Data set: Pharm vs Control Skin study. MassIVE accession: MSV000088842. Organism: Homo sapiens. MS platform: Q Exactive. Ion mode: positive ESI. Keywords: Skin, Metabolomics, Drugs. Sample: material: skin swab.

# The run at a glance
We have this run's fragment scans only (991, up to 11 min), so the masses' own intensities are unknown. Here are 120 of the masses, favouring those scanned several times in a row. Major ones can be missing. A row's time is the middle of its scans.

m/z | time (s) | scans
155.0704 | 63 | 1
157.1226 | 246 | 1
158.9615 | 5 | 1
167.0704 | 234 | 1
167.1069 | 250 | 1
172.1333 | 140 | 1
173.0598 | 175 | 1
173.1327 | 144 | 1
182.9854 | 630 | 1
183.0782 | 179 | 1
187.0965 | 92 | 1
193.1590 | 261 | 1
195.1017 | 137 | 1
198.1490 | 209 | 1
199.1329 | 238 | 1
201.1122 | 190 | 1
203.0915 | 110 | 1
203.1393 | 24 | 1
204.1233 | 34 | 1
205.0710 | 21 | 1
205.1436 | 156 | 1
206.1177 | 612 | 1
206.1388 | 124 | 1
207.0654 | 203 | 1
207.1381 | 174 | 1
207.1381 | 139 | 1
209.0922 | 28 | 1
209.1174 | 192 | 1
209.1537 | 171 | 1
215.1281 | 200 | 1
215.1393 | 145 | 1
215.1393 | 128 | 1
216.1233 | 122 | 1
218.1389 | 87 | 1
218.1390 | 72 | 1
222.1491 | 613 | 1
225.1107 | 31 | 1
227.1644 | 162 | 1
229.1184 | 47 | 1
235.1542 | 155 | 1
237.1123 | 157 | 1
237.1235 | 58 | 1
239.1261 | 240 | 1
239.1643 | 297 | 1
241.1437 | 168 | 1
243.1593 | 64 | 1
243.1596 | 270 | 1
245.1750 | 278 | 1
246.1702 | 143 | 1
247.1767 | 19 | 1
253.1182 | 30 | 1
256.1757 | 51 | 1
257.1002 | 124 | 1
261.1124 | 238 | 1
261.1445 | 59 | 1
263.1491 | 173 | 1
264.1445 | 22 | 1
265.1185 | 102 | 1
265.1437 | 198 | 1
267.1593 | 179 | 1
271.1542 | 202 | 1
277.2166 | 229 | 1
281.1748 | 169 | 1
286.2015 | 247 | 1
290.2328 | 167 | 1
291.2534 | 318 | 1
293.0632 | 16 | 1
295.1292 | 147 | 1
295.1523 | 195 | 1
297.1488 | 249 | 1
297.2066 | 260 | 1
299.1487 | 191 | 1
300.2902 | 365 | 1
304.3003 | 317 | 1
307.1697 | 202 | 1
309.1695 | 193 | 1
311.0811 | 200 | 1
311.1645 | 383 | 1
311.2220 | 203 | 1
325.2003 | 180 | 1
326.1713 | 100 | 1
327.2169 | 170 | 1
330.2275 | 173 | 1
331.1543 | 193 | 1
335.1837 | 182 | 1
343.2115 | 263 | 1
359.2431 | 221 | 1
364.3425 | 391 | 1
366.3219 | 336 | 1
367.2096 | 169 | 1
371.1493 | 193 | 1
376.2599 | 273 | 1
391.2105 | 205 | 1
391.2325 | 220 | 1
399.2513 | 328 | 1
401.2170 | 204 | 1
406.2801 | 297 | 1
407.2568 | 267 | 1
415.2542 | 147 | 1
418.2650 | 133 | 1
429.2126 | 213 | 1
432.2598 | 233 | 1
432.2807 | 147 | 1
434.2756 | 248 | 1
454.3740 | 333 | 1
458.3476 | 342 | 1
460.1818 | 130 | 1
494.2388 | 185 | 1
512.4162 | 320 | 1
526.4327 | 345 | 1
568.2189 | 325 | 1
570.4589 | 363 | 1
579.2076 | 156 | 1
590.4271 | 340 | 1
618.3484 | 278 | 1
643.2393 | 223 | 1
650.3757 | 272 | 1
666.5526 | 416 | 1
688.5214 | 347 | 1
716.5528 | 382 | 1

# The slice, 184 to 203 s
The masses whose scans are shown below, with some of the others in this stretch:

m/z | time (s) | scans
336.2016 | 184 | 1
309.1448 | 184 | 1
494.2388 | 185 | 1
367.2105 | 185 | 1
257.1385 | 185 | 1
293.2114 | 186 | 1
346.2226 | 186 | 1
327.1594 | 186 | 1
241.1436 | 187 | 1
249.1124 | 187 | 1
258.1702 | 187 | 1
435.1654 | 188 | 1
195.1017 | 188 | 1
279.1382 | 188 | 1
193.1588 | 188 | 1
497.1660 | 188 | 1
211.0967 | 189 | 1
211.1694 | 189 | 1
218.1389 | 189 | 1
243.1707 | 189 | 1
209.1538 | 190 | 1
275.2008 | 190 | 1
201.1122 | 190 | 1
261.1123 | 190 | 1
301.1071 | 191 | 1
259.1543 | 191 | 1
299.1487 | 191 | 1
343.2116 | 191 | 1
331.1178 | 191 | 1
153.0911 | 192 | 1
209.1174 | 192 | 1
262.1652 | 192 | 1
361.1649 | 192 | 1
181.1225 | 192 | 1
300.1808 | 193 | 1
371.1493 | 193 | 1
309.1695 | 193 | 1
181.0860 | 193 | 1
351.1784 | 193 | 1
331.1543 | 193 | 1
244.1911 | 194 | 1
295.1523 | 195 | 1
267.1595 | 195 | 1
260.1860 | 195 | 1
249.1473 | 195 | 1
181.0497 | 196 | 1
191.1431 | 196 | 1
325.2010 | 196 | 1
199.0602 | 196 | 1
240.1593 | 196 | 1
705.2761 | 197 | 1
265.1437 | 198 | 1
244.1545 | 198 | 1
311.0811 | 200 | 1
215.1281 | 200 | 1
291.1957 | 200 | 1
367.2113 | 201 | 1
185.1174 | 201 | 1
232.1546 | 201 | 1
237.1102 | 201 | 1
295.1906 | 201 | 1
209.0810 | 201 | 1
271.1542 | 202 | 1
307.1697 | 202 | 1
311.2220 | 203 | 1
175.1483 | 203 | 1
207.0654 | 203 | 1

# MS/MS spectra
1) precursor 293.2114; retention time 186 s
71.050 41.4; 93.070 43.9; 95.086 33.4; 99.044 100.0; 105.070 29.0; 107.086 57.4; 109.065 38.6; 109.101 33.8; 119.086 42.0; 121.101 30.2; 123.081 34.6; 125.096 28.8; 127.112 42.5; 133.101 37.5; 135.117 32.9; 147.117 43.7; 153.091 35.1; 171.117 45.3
Composition C18H29O3+; not identified further. (p = 1.00).
Assigned peaks: m/z 71.050 C4H7O+; m/z 93.070 C7H9+; m/z 95.086 C7H11+; m/z 99.044 C5H7O2+; m/z 105.070 C8H9+; m/z 107.086 C8H11+; m/z 109.065 C7H9O+; m/z 109.101 C8H13+; m/z 119.086 C9H11+; m/z 121.101 C9H13+; m/z 123.081 C8H11O+; m/z 125.096 C8H13O+; m/z 127.112 C8H15O+; m/z 133.101 C10H13+; m/z 135.117 C10H15+; m/z 147.117 C11H15+; m/z 153.091 C9H13O2+

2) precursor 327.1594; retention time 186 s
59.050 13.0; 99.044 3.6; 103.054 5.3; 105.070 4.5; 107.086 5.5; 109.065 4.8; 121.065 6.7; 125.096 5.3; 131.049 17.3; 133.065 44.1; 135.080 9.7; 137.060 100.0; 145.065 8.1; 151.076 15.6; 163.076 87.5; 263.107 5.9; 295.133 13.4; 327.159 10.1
Composition C20H23O4+; not identified further. (p = 1.00).
Assigned peaks: m/z 59.050 C3H7O+; m/z 103.054 C8H7+; m/z 105.070 C8H9+; m/z 107.086 C8H11+; m/z 109.065 C7H9O+; m/z 121.065 C8H9O+; m/z 125.096 C8H13O+; m/z 131.049 C9H7O+; m/z 133.065 C9H9O+; m/z 135.080 C9H11O+; m/z 137.060 C8H9O2+; m/z 145.065 C10H9O+; m/z 151.076 C9H11O2+; m/z 163.076 C10H11O2+; m/z 263.107 C18H15O2+; m/z 295.133 C19H19O3+ loss of CH4O; m/z 327.159 C20H23O4+ precursor

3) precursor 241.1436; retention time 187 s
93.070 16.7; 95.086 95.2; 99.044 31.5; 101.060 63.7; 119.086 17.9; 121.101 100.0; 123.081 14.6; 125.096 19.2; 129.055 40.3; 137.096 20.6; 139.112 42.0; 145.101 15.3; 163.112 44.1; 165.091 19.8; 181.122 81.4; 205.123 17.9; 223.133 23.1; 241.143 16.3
Composition C13H21O4+; not identified further. (p = 0.99).
Assigned peaks: m/z 93.070 C7H9+; m/z 95.086 C7H11+; m/z 99.044 C5H7O2+; m/z 101.060 C5H9O2+; m/z 119.086 C9H11+; m/z 121.101 C9H13+; m/z 123.081 C8H11O+; m/z 125.096 C8H13O+; m/z 129.055 C6H9O3+; m/z 137.096 C9H13O+; m/z 139.112 C9H15O+; m/z 145.101 C11H13+; m/z 163.112 C11H15O+ loss of C2H6O3; m/z 165.091 C10H13O2+ loss of C3H8O2; m/z 181.122 C11H17O2+ loss of C2H4O2; m/z 205.123 C13H17O2+ loss of 2 H2O; m/z 223.133 C13H19O3+ loss of H2O; m/z 241.143 C13H21O4+ precursor

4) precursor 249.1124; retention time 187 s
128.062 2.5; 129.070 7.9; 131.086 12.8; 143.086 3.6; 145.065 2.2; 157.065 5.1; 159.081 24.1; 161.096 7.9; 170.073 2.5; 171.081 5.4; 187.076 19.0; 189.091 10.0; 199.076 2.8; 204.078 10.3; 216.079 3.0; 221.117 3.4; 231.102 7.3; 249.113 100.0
Composition C14H17O4+; not identified further. (p = 1.00).
Assigned peaks: m/z 128.062 C10H8+•; m/z 129.070 C10H9+; m/z 131.086 C10H11+; m/z 143.086 C11H11+; m/z 145.065 C10H9O+; m/z 157.065 C11H9O+ loss of C3H8O3; m/z 159.081 C11H11O+ loss of C3H6O3; m/z 161.096 C11H13O+ loss of C3H4O3; m/z 170.073 C12H10O+•; m/z 171.081 C12H11O+ loss of C2H6O3; m/z 187.076 C12H11O2+ loss of C2H6O2; m/z 189.091 C12H13O2+ loss of C2H4O2; m/z 199.076 C13H11O2+; m/z 204.078 C12H12O3+•; m/z 216.079 C13H12O3+•; m/z 221.117 C13H17O3+ loss of CO; m/z 231.102 C14H15O3+ loss of H2O; m/z 249.113 C14H17O4+ precursor

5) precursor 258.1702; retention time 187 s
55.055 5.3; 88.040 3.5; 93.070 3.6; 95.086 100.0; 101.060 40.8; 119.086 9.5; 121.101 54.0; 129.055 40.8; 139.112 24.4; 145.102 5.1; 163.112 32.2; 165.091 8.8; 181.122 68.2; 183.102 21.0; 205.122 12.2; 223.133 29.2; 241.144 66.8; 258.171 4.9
Composition C13H24NO4+; not identified further. (p = 1.00).
Assigned peaks: m/z 55.055 C4H7+; m/z 95.086 C7H11+; m/z 101.060 C5H9O2+; m/z 119.086 C9H11+; m/z 121.101 C9H13+; m/z 129.055 C6H9O3+; m/z 139.112 C9H15O+; m/z 145.102 C11H13+; m/z 163.112 C11H15O+; m/z 165.091 C10H13O2+; m/z 181.122 C11H17O2+ loss of C2H7NO2; m/z 183.102 C10H15O3+ loss of C3H9NO; m/z 205.122 C13H17O2+ loss of 2 H2O + NH3; m/z 223.133 C13H19O3+ loss of H2O + NH3; m/z 241.144 C13H21O4+ loss of NH3; m/z 258.171 C13H24NO4+ precursor

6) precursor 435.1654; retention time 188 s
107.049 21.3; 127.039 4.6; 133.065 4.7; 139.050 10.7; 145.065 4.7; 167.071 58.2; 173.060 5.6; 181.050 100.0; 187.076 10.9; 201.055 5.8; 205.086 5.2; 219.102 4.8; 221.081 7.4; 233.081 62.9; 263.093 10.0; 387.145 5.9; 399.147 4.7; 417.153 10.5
Ion C22H27O9+, likely [M+H]+ of C22H26O9; structure open. (p = 0.96). Likely class: Furanoid lignans.
Structure candidates for C22H26O9 [M+H]+, most likely first: Ciwujiatone, COc1cc(C(=O)C2COC(c3cc(OC)c(O)c(OC)c3)C2CO)cc(OC)c1O (0.49); none of these (0.51)
Assigned peaks: m/z 107.049 C7H7O+; m/z 127.039 C6H7O3+; m/z 133.065 C9H9O+; m/z 145.065 C10H9O+; m/z 167.071 C9H11O3+; m/z 173.060 C11H9O2+; m/z 181.050 C9H9O4+; m/z 187.076 C12H11O2+; m/z 201.055 C12H9O3+; m/z 205.086 C12H13O3+; m/z 219.102 C13H15O3+; m/z 221.081 C12H13O4+; m/z 233.081 C13H13O4+; m/z 387.145 C21H23O7+ loss of CH4O2

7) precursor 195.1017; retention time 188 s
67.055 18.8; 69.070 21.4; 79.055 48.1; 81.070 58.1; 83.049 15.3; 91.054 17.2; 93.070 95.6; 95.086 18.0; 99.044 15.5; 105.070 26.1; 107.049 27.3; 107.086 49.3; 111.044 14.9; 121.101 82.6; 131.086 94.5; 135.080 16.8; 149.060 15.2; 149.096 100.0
Composition C11H15O3+; not identified further. (p = 1.00).
Assigned peaks: m/z 67.055 C5H7+; m/z 69.070 C5H9+; m/z 79.055 C6H7+; m/z 81.070 C6H9+; m/z 83.049 C5H7O+; m/z 91.054 C7H7+; m/z 93.070 C7H9+; m/z 95.086 C7H11+; m/z 99.044 C5H7O2+ loss of C6H8O; m/z 105.070 C8H9+ loss of C3H6O3; m/z 107.049 C7H7O+ loss of C4H8O2; m/z 107.086 C8H11+ loss of C3H4O3; m/z 111.044 C6H7O2+ loss of C5H8O; m/z 121.101 C9H13+ loss of C2H2O3; m/z 131.086 C10H11+ loss of CH2O2 + H2O; m/z 135.080 C9H11O+ loss of C2H4O2; m/z 149.060 C9H9O2+ loss of C2H6O; m/z 149.096 C10H13O+ loss of CH2O2

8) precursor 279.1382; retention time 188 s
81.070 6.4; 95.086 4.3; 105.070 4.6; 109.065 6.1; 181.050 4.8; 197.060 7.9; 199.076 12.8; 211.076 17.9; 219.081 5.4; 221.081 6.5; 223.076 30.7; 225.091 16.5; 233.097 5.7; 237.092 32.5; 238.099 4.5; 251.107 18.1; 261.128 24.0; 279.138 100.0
Composition C19H19O2+; not identified further. (p = 1.00).
Assigned peaks: m/z 81.070 C6H9+; m/z 95.086 C7H11+; m/z 105.070 C8H9+; m/z 109.065 C7H9O+; m/z 197.060 C13H9O2+ loss of C6H10; m/z 199.076 C13H11O2+ loss of C6H8; m/z 211.076 C14H11O2+ loss of C5H8; m/z 219.081 C16H11O+ loss of C3H8O; m/z 223.076 C15H11O2+ loss of C4H8; m/z 225.091 C15H13O2+ loss of C4H6; m/z 233.097 C17H13O+ loss of C2H6O; m/z 237.092 C16H13O2+ loss of C3H6; m/z 238.099 C16H14O2+•; m/z 251.107 C17H15O2+ loss of C2H4; m/z 261.128 C19H17O+ loss of H2O; m/z 279.138 C19H19O2+ precursor

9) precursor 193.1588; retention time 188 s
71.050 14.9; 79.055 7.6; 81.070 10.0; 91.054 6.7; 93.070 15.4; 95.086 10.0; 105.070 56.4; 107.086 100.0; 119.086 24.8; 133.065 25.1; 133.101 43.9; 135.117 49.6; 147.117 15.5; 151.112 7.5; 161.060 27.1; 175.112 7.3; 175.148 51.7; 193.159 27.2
Composition C13H21O+; not identified further. (p = 1.00).
Assigned peaks: m/z 71.050 C4H7O+; m/z 79.055 C6H7+; m/z 81.070 C6H9+; m/z 91.054 C7H7+; m/z 93.070 C7H9+; m/z 95.086 C7H11+ loss of C6H10O; m/z 105.070 C8H9+ loss of C5H12O; m/z 107.086 C8H11+ loss of C5H10O; m/z 119.086 C9H11+ loss of C4H10O; m/z 133.101 C10H13+ loss of C3H8O; m/z 135.117 C10H15+ loss of C3H6O; m/z 147.117 C11H15+ loss of C2H6O; m/z 151.112 C10H15O+ loss of C3H6; m/z 175.148 C13H19+ loss of H2O; m/z 193.159 C13H21O+ precursor

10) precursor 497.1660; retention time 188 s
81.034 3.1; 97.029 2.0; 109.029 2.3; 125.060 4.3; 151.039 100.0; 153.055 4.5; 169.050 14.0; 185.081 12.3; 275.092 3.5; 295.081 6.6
Composition C23H29O12+; not identified further. (p = 1.00). Likely class: Tannins.
Assigned peaks: m/z 125.060 C7H9O2+; m/z 151.039 C8H7O3+; m/z 153.055 C8H9O3+; m/z 169.050 C8H9O4+; m/z 185.081 C9H13O4+; m/z 295.081 C14H15O7+

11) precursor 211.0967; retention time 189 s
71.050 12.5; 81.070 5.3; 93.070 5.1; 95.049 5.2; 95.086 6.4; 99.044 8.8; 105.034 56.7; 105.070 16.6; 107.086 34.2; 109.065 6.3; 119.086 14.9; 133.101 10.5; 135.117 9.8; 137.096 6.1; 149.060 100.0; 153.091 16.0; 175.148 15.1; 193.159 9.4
Ion C11H15O4+, likely [M+H]+ of C11H14O4; structure open. (p = 1.00). Likely class: Benzene and substituted derivatives.
Structure candidates for C11H14O4 [M+H]+, most likely first: 2-(2-Hydroxyethoxy)ethyl benzoate, O=C(OCCOCCO)c1ccccc1 (0.37); none of these (0.63)
Assigned peaks: m/z 71.050 C4H7O+; m/z 81.070 C6H9+; m/z 93.070 C7H9+; m/z 95.049 C6H7O+; m/z 95.086 C7H11+; m/z 99.044 C5H7O2+; m/z 105.034 C7H5O+; m/z 105.070 C8H9+; m/z 107.086 C8H11+; m/z 109.065 C7H9O+; m/z 119.086 C9H11+ loss of C2H4O4; m/z 133.101 C10H13+ loss of CH2O4; m/z 137.096 C9H13O+ loss of C2H2O3; m/z 149.060 C9H9O2+ loss of C2H6O2; m/z 153.091 C9H13O2+ loss of C2H2O2

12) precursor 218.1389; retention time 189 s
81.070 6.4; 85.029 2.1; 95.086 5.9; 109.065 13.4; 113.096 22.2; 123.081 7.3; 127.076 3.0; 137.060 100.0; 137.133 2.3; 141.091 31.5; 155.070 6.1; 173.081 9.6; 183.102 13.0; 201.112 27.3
Composition C10H20NO4+; not identified further. (p = 1.00).
Assigned peaks: m/z 81.070 C6H9+; m/z 95.086 C7H11+; m/z 109.065 C7H9O+; m/z 113.096 C7H13O+; m/z 123.081 C8H11O+; m/z 137.060 C8H9O2+; m/z 141.091 C8H13O2+ loss of C2H7NO2; m/z 155.070 C8H11O3+; m/z 173.081 C8H13O4+ loss of C2H7N; m/z 183.102 C10H15O3+ loss of H2O + NH3; m/z 201.112 C10H17O4+ loss of NH3

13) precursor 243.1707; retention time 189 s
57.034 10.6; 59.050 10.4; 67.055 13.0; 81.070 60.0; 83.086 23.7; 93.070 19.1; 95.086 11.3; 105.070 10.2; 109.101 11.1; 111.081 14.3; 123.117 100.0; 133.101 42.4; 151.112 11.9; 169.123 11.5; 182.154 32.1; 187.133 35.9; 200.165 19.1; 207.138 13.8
Best ion formula, uncertain: C12H23N2O3+. The call may need more than this one scan. (p = 0.56).
Assigned peaks: m/z 57.034 C3H5O+; m/z 59.050 C3H7O+; m/z 67.055 C5H7+; m/z 81.070 C6H9+; m/z 83.086 C6H11+; m/z 93.070 C7H9+; m/z 95.086 C7H11+; m/z 105.070 C8H9+; m/z 109.101 C8H13+; m/z 111.081 C7H11O+; m/z 123.117 C9H15+; m/z 133.101 C10H13+; m/z 151.112 C10H15O+ loss of C2H8N2O2; m/z 169.123 C10H17O2+ loss of C2H6N2O; m/z 182.154 C11H20NO+ loss of CH3NO2; m/z 187.133 C10H19O3+ loss of C2H4N2; m/z 200.165 C11H22NO2+ loss of HNCO

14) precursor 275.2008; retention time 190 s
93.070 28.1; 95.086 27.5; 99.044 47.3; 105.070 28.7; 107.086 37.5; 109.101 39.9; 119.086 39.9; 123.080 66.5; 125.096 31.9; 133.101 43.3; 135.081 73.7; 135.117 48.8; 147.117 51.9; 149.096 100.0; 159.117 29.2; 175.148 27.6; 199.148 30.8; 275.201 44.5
Composition C18H27O2+; not identified further. (p = 1.00).
Assigned peaks: m/z 93.070 C7H9+; m/z 95.086 C7H11+; m/z 99.044 C5H7O2+; m/z 105.070 C8H9+; m/z 107.086 C8H11+; m/z 109.101 C8H13+; m/z 119.086 C9H11+; m/z 123.080 C8H11O+; m/z 125.096 C8H13O+; m/z 133.101 C10H13+; m/z 135.081 C9H11O+; m/z 135.117 C10H15+; m/z 147.117 C11H15+; m/z 149.096 C10H13O+; m/z 159.117 C12H15+; m/z 175.148 C13H19+; m/z 199.148 C15H19+ loss of C3H8O2; m/z 275.201 C18H27O2+ precursor

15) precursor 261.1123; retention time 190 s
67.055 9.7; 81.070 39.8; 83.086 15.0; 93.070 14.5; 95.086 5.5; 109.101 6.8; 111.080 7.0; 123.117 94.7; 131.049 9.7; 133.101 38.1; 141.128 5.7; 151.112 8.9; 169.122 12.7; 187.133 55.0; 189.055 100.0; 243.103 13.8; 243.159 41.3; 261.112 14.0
Ion C15H17O4+, likely [M+H]+ of C15H16O4; structure open.

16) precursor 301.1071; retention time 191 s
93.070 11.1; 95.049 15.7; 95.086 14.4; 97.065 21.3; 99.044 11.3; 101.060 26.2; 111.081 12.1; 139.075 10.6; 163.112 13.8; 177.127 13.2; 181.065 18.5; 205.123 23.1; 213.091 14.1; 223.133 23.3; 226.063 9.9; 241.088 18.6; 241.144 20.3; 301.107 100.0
Composition C17H17O5+; not identified further. (p = 0.95).
Assigned peaks: m/z 93.070 C7H9+; m/z 95.049 C6H7O+; m/z 95.086 C7H11+; m/z 97.065 C6H9O+; m/z 99.044 C5H7O2+; m/z 101.060 C5H9O2+; m/z 111.081 C7H11O+; m/z 139.075 C8H11O2+; m/z 181.065 C13H9O+; m/z 213.091 C14H13O2+ loss of C3H4O3; m/z 226.063 C14H10O3+•; m/z 301.107 C17H17O5+ precursor

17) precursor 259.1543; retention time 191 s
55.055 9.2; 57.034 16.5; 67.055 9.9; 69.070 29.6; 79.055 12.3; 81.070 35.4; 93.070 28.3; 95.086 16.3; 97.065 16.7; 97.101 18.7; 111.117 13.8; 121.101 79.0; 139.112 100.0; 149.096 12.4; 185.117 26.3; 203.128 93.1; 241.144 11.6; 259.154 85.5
Best ion formula, uncertain: C13H23O5+. (p = 0.88).
Structure candidates for C13H22O5 [M+H]+, most likely first: 10-(oxiran-2-ylmethoxy)-10-oxodecanoic acid, O=C(O)CCCCCCCCC(=O)OCC1CO1 (0.25); none of these (0.75)
Assigned peaks: m/z 55.055 C4H7+; m/z 57.034 C3H5O+; m/z 67.055 C5H7+; m/z 69.070 C5H9+; m/z 79.055 C6H7+; m/z 81.070 C6H9+; m/z 93.070 C7H9+; m/z 95.086 C7H11+; m/z 97.065 C6H9O+; m/z 97.101 C7H13+; m/z 111.117 C8H15+; m/z 121.101 C9H13+; m/z 139.112 C9H15O+; m/z 149.096 C10H13O+; m/z 185.117 C10H17O3+ loss of C3H6O2; m/z 203.128 C10H19O4+ loss of C3H4O; m/z 241.144 C13H21O4+ loss of H2O; m/z 259.154 C13H23O5+ precursor

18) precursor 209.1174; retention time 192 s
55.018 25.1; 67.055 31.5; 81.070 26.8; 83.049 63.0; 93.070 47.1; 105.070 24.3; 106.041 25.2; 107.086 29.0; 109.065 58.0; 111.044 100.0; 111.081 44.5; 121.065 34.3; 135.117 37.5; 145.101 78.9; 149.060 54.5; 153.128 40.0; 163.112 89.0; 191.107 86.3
Composition C12H17O3+; not identified further. Possibly formed in the source. (p = 1.00).
Assigned peaks: m/z 55.018 C3H3O+; m/z 67.055 C5H7+; m/z 81.070 C6H9+; m/z 83.049 C5H7O+; m/z 93.070 C7H9+; m/z 105.070 C8H9+; m/z 106.041 C7H6O+•; m/z 107.086 C8H11+; m/z 109.065 C7H9O+; m/z 111.044 C6H7O2+ loss of C6H10O; m/z 111.081 C7H11O+ loss of C5H6O2; m/z 121.065 C8H9O+ loss of C4H8O2; m/z 135.117 C10H15+ loss of C2H2O3; m/z 145.101 C11H13+ loss of CH2O2 + H2O; m/z 149.060 C9H9O2+ loss of C3H8O; m/z 153.128 C10H17O+ loss of C2O2; m/z 163.112 C11H15O+ loss of CH2O2; m/z 191.107 C12H15O2+ loss of H2O

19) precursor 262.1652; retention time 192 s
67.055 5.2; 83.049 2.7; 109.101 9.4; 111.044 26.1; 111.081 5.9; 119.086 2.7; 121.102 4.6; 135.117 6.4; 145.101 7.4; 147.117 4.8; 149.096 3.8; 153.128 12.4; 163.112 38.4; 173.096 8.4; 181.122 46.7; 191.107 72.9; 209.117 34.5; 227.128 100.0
Ion C12H24NO5+, likely [M+NH4]+ of C12H20O5; structure open. (p = 0.99).
Assigned peaks: m/z 67.055 C5H7+; m/z 109.101 C8H13+; m/z 111.044 C6H7O2+; m/z 111.081 C7H11O+; m/z 121.102 C9H13+; m/z 135.117 C10H15+; m/z 145.101 C11H13+; m/z 147.117 C11H15+; m/z 153.128 C10H17O+; m/z 163.112 C11H15O+; m/z 173.096 C12H13O+; m/z 181.122 C11H17O2+; m/z 191.107 C12H15O2+; m/z 209.117 C12H17O3+ loss of 2 H2O + NH3; m/z 227.128 C12H19O4+ loss of H2O + NH3

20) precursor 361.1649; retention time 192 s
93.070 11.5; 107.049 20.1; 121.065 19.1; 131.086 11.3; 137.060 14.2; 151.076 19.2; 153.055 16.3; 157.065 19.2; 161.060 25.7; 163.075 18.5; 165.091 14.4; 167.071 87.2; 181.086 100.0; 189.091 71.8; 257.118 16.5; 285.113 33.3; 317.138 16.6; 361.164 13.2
Composition C20H25O6+; not identified further. (p = 1.00).
Assigned peaks: m/z 93.070 C7H9+; m/z 107.049 C7H7O+; m/z 121.065 C8H9O+; m/z 131.086 C10H11+; m/z 137.060 C8H9O2+; m/z 151.076 C9H11O2+; m/z 153.055 C8H9O3+; m/z 157.065 C11H9O+; m/z 161.060 C10H9O2+; m/z 163.075 C10H11O2+; m/z 165.091 C10H13O2+; m/z 167.071 C9H11O3+; m/z 181.086 C10H13O3+; m/z 189.091 C12H13O2+; m/z 257.118 C16H17O3+; m/z 285.113 C17H17O4+ loss of C3H8O2; m/z 317.138 C18H21O5+ loss of C2H4O; m/z 361.164 C20H25O6+ precursor

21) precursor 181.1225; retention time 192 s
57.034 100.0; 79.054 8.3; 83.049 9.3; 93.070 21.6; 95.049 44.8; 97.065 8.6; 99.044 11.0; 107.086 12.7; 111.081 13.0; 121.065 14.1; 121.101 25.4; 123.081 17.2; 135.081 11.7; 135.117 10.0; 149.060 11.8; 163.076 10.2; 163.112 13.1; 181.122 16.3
Composition C11H17O2+; not identified further. Possibly formed in the source. (p = 0.99).
Assigned peaks: m/z 57.034 C3H5O+; m/z 79.054 C6H7+; m/z 83.049 C5H7O+ loss of C6H10O; m/z 93.070 C7H9+ loss of C4H8O2; m/z 95.049 C6H7O+ loss of C5H10O; m/z 97.065 C6H9O+ loss of C5H8O; m/z 99.044 C5H7O2+ loss of C6H10; m/z 107.086 C8H11+ loss of C3H6O2; m/z 111.081 C7H11O+ loss of C4H6O; m/z 121.065 C8H9O+ loss of C3H8O; m/z 121.101 C9H13+ loss of C2H4O2; m/z 123.081 C8H11O+ loss of C3H6O; m/z 135.081 C9H11O+ loss of C2H6O; m/z 135.117 C10H15+ loss of CH2O2; m/z 163.112 C11H15O+ loss of H2O; m/z 181.122 C11H17O2+ precursor

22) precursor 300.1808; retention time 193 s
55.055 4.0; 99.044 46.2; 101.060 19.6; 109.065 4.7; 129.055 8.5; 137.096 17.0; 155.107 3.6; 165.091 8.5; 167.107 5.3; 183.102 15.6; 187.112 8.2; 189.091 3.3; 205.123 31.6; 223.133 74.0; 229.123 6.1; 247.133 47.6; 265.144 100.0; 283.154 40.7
Ion C15H26NO5+, likely [M+NH4]+ of C15H22O5; structure open. (p = 0.99).
Structure candidates for C15H22O5 [M+NH4]+, most likely first: 2,5,8,11,14-Pentadecanepentone, CC(=O)CCC(=O)CCC(=O)CCC(=O)CCC(C)=O (0.13); none of these (0.87)
Assigned peaks: m/z 99.044 C5H7O2+; m/z 101.060 C5H9O2+; m/z 109.065 C7H9O+; m/z 129.055 C6H9O3+; m/z 137.096 C9H13O+; m/z 165.091 C10H13O2+; m/z 167.107 C10H15O2+; m/z 183.102 C10H15O3+; m/z 187.112 C13H15O+; m/z 205.123 C13H17O2+; m/z 223.133 C13H19O3+ loss of C2H7NO2; m/z 229.123 C15H17O2+; m/z 247.133 C15H19O3+ loss of 2 H2O + NH3; m/z 265.144 C15H21O4+ loss of H2O + NH3; m/z 283.154 C15H23O5+ loss of NH3

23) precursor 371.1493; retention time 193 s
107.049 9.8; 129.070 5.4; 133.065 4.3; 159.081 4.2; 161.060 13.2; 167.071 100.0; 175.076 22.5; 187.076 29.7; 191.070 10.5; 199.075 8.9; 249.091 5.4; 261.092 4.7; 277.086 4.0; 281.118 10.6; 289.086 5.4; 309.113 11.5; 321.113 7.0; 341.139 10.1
Best ion formula, uncertain: C21H23O6+. (p = 0.88).
Assigned peaks: m/z 107.049 C7H7O+; m/z 129.070 C10H9+; m/z 133.065 C9H9O+; m/z 159.081 C11H11O+; m/z 161.060 C10H9O2+; m/z 167.071 C9H11O3+; m/z 175.076 C11H11O2+; m/z 187.076 C12H11O2+; m/z 191.070 C11H11O3+; m/z 199.075 C13H11O2+; m/z 249.091 C17H13O2+; m/z 261.092 C18H13O2+; m/z 277.086 C18H13O3+; m/z 281.118 C18H17O3+ loss of C3H6O3; m/z 289.086 C19H13O3+; m/z 309.113 C19H17O4+ loss of C2H6O2; m/z 321.113 C20H17O4+; m/z 341.139 C20H21O5+ loss of CH2O

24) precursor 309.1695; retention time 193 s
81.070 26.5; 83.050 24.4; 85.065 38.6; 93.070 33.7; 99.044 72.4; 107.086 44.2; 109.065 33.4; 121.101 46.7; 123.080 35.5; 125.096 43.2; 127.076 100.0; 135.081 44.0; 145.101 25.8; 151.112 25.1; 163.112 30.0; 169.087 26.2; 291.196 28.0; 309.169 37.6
Best ion formula, uncertain: C17H25O5+. Possibly formed in the source. (p = 0.78).
Assigned peaks: m/z 81.070 C6H9+; m/z 83.050 C5H7O+; m/z 85.065 C5H9O+; m/z 93.070 C7H9+; m/z 99.044 C5H7O2+; m/z 107.086 C8H11+; m/z 109.065 C7H9O+; m/z 121.101 C9H13+; m/z 123.080 C8H11O+; m/z 125.096 C8H13O+; m/z 127.076 C7H11O2+; m/z 135.081 C9H11O+; m/z 145.101 C11H13+; m/z 151.112 C10H15O+; m/z 163.112 C11H15O+; m/z 169.087 C9H13O3+; m/z 309.169 C17H25O5+ precursor

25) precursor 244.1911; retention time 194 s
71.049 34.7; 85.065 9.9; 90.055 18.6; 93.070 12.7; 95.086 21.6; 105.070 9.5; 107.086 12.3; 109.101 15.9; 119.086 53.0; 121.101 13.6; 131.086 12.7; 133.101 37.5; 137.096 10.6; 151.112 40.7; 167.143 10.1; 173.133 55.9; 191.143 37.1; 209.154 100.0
Ion C13H26NO3+, likely [M+NH4]+ of C13H22O3; structure open. (p = 0.98).
Assigned peaks: m/z 71.049 C4H7O+; m/z 85.065 C5H9O+; m/z 93.070 C7H9+; m/z 95.086 C7H11+; m/z 105.070 C8H9+; m/z 107.086 C8H11+; m/z 109.101 C8H13+; m/z 119.086 C9H11+; m/z 121.101 C9H13+; m/z 131.086 C10H11+; m/z 133.101 C10H13+; m/z 151.112 C10H15O+; m/z 167.143 C11H19O+ loss of C2H7NO2; m/z 173.133 C13H17+; m/z 191.143 C13H19O+ loss of 2 H2O + NH3; m/z 209.154 C13H21O2+ loss of H2O + NH3

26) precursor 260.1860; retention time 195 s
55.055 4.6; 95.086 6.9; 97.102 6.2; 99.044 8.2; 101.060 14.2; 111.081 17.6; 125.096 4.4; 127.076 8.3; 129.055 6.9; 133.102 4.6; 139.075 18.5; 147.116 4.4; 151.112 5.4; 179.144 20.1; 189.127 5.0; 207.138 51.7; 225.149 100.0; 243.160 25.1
Composition C13H26NO4+; not identified further. (p = 1.00).
Assigned peaks: m/z 55.055 C4H7+; m/z 95.086 C7H11+; m/z 97.102 C7H13+; m/z 99.044 C5H7O2+; m/z 101.060 C5H9O2+; m/z 111.081 C7H11O+; m/z 125.096 C8H13O+; m/z 127.076 C7H11O2+; m/z 129.055 C6H9O3+; m/z 133.102 C10H13+; m/z 139.075 C8H11O2+; m/z 147.116 C11H15+; m/z 151.112 C10H15O+; m/z 179.144 C12H19O+; m/z 189.127 C13H17O+; m/z 207.138 C13H19O2+ loss of 2 H2O + NH3; m/z 225.149 C13H21O3+ loss of H2O + NH3; m/z 243.160 C13H23O4+ loss of NH3

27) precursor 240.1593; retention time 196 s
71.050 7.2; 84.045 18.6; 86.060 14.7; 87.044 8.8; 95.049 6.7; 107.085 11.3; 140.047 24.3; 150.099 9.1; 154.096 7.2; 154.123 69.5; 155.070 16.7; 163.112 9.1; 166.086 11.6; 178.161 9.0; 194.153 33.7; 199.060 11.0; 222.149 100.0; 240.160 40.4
Composition C13H22NO3+; not identified further. (p = 1.00).
Assigned peaks: m/z 71.050 C4H7O+; m/z 84.045 C4H6NO+; m/z 86.060 C4H8NO+; m/z 87.044 C4H7O2+; m/z 95.049 C6H7O+; m/z 107.085 C8H11+; m/z 140.047 C7H8O3+•; m/z 154.123 C9H16NO+ loss of C4H6O2; m/z 155.070 C8H11O3+ loss of C5H11N; m/z 163.112 C11H15O+ loss of C2H7NO2; m/z 166.086 C9H12NO2+ loss of C4H10O; m/z 222.149 C13H20NO2+ loss of H2O; m/z 240.160 C13H22NO3+ precursor

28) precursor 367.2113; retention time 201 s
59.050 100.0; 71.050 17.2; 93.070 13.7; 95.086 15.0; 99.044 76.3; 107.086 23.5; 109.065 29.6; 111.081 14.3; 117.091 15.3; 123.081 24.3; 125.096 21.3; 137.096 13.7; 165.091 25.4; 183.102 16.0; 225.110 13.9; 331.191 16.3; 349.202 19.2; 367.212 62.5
Best ion formula, uncertain: C20H31O6+. This scan alone may not settle the call. (p = 0.90).
Assigned peaks: m/z 59.050 C3H7O+; m/z 71.050 C4H7O+; m/z 93.070 C7H9+; m/z 95.086 C7H11+; m/z 99.044 C5H7O2+; m/z 107.086 C8H11+; m/z 109.065 C7H9O+; m/z 111.081 C7H11O+; m/z 117.091 C6H13O2+; m/z 123.081 C8H11O+; m/z 125.096 C8H13O+; m/z 137.096 C9H13O+; m/z 165.091 C10H13O2+; m/z 183.102 C10H15O3+; m/z 331.191 C20H27O4+ loss of 2 H2O; m/z 349.202 C20H29O5+ loss of H2O; m/z 367.212 C20H31O6+ precursor

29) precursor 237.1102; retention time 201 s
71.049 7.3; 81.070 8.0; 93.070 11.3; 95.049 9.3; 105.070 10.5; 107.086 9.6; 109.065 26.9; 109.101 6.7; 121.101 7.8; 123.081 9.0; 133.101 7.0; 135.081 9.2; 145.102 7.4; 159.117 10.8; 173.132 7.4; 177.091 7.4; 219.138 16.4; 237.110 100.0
Ion C11H18NaO4+, likely [M+Na]+ of C11H18O4; structure open. This scan alone may not settle the call. (p = 0.72).
Assigned peaks: m/z 71.049 C4H7O+; m/z 81.070 C6H9+; m/z 93.070 C7H9+; m/z 95.049 C6H7O+; m/z 105.070 C8H9+; m/z 107.086 C8H11+; m/z 109.065 C7H9O+; m/z 109.101 C8H13+; m/z 121.101 C9H13+; m/z 123.081 C8H11O+; m/z 133.101 C10H13+; m/z 135.081 C9H11O+; m/z 145.102 C11H13+; m/z 177.091 C11H13O2+; m/z 237.110 C11H18NaO4+ precursor

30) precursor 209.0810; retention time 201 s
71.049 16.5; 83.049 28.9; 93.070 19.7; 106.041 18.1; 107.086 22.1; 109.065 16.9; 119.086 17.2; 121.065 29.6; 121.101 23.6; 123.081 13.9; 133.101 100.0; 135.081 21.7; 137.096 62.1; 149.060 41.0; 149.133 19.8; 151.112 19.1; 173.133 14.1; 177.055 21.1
Composition C11H13O4+; not identified further. This scan alone may not settle the call. (p = 0.98).
Assigned peaks: m/z 71.049 C4H7O+; m/z 83.049 C5H7O+; m/z 93.070 C7H9+; m/z 106.041 C7H6O+•; m/z 107.086 C8H11+; m/z 109.065 C7H9O+; m/z 119.086 C9H11+ loss of C2H2O4; m/z 121.065 C8H9O+ loss of C3H4O3; m/z 121.101 C9H13+ loss of C2O4; m/z 123.081 C8H11O+ loss of C3H2O3; m/z 135.081 C9H11O+ loss of C2H2O3; m/z 137.096 C9H13O+ loss of C2O3; m/z 149.060 C9H9O2+ loss of C2H4O2; m/z 177.055 C10H9O3+ loss of CH4O

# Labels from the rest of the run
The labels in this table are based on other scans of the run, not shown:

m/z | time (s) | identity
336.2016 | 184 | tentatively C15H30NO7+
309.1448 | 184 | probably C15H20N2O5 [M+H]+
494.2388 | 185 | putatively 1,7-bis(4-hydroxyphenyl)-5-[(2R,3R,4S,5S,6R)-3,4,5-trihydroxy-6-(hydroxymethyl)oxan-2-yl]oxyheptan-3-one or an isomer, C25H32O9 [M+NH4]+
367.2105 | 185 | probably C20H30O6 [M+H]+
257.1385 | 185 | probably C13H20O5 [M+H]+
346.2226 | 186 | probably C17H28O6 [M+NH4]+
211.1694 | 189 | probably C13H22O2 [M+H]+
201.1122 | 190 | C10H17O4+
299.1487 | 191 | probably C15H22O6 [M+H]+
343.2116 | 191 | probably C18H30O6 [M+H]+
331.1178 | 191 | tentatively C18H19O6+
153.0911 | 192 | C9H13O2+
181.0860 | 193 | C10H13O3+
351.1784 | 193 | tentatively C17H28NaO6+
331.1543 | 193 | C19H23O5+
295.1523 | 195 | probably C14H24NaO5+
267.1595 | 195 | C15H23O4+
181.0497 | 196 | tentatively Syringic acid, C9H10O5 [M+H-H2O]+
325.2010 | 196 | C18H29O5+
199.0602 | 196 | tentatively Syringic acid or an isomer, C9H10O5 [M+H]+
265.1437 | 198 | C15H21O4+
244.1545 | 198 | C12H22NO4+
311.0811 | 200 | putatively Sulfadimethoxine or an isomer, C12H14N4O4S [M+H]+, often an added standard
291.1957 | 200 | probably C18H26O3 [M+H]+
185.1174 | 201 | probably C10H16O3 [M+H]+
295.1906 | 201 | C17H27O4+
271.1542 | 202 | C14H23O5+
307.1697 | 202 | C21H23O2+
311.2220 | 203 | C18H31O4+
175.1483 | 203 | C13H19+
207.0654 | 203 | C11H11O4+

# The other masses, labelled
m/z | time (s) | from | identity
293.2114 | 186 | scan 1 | C18H29O3+
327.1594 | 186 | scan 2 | C20H23O4+
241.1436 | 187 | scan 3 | C13H21O4+
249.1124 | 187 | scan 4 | C14H17O4+
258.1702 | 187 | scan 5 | C13H24NO4+
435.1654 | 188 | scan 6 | probably C22H26O9 [M+H]+
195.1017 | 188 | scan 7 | C11H15O3+
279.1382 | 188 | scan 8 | C19H19O2+
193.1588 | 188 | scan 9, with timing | probably [M+H-H2O]+ of the molecule that gives 211.1694 (C13H22O2)
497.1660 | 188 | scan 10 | C23H29O12+
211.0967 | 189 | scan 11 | probably C11H14O4 [M+H]+
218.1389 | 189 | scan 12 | C10H20NO4+
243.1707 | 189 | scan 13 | tentatively C12H23N2O3+
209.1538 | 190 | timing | probably [M+H-H2O]+ of the molecule that gives 244.1911 (C13H22O3)
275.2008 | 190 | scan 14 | C18H27O2+
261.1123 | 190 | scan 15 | probably C15H16O4 [M+H]+
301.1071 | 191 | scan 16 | C17H17O5+
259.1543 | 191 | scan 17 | tentatively C13H23O5+
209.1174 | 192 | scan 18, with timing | probably [M+H-2H2O]+ of the molecule that gives 262.1652 (C12H20O5)
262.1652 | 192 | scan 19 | probably C12H20O5 [M+NH4]+
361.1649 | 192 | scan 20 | C20H25O6+
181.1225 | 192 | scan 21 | C11H17O2+
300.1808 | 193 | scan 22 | probably C15H22O5 [M+NH4]+
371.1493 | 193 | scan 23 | tentatively C21H23O6+
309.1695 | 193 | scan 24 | tentatively C17H25O5+
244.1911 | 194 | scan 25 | probably C13H22O3 [M+NH4]+
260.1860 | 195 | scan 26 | C13H26NO4+
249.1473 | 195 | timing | probably [M+Na]+ of the molecule that gives 244.1911 (C13H22O3)
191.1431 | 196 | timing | probably [M+H-2H2O]+ of the molecule that gives 244.1911 (C13H22O3)
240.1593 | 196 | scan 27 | C13H22NO3+
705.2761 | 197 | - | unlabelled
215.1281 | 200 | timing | probably [M+H]+ of the molecule that gives 237.1102 (C11H18O4)
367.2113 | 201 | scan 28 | tentatively C20H31O6+
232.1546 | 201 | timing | probably [M+NH4]+ of the molecule that gives 237.1102 (C11H18O4)
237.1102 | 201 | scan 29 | probably C11H18O4 [M+Na]+
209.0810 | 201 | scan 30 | probably C11H13O4+

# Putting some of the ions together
- At 189 s, 2 masses probably come from one molecule, C13H22O2: 211.1694 [M+H]+ and 193.1588 [M+H-H2O]+.
- At 192 s, 2 masses probably come from one molecule, C12H20O5: 262.1652 [M+NH4]+ and 209.1174 [M+H-2H2O]+.
- At 194 s, 4 masses probably come from one molecule, C13H22O3: 244.1911 [M+NH4]+, 249.1473 [M+Na]+, 209.1538 [M+H-H2O]+ and 191.1431 [M+H-2H2O]+.
- At 201 s, 3 masses probably come from one molecule, C11H18O4: 237.1102 [M+Na]+, 215.1281 [M+H]+ and 232.1546 [M+NH4]+.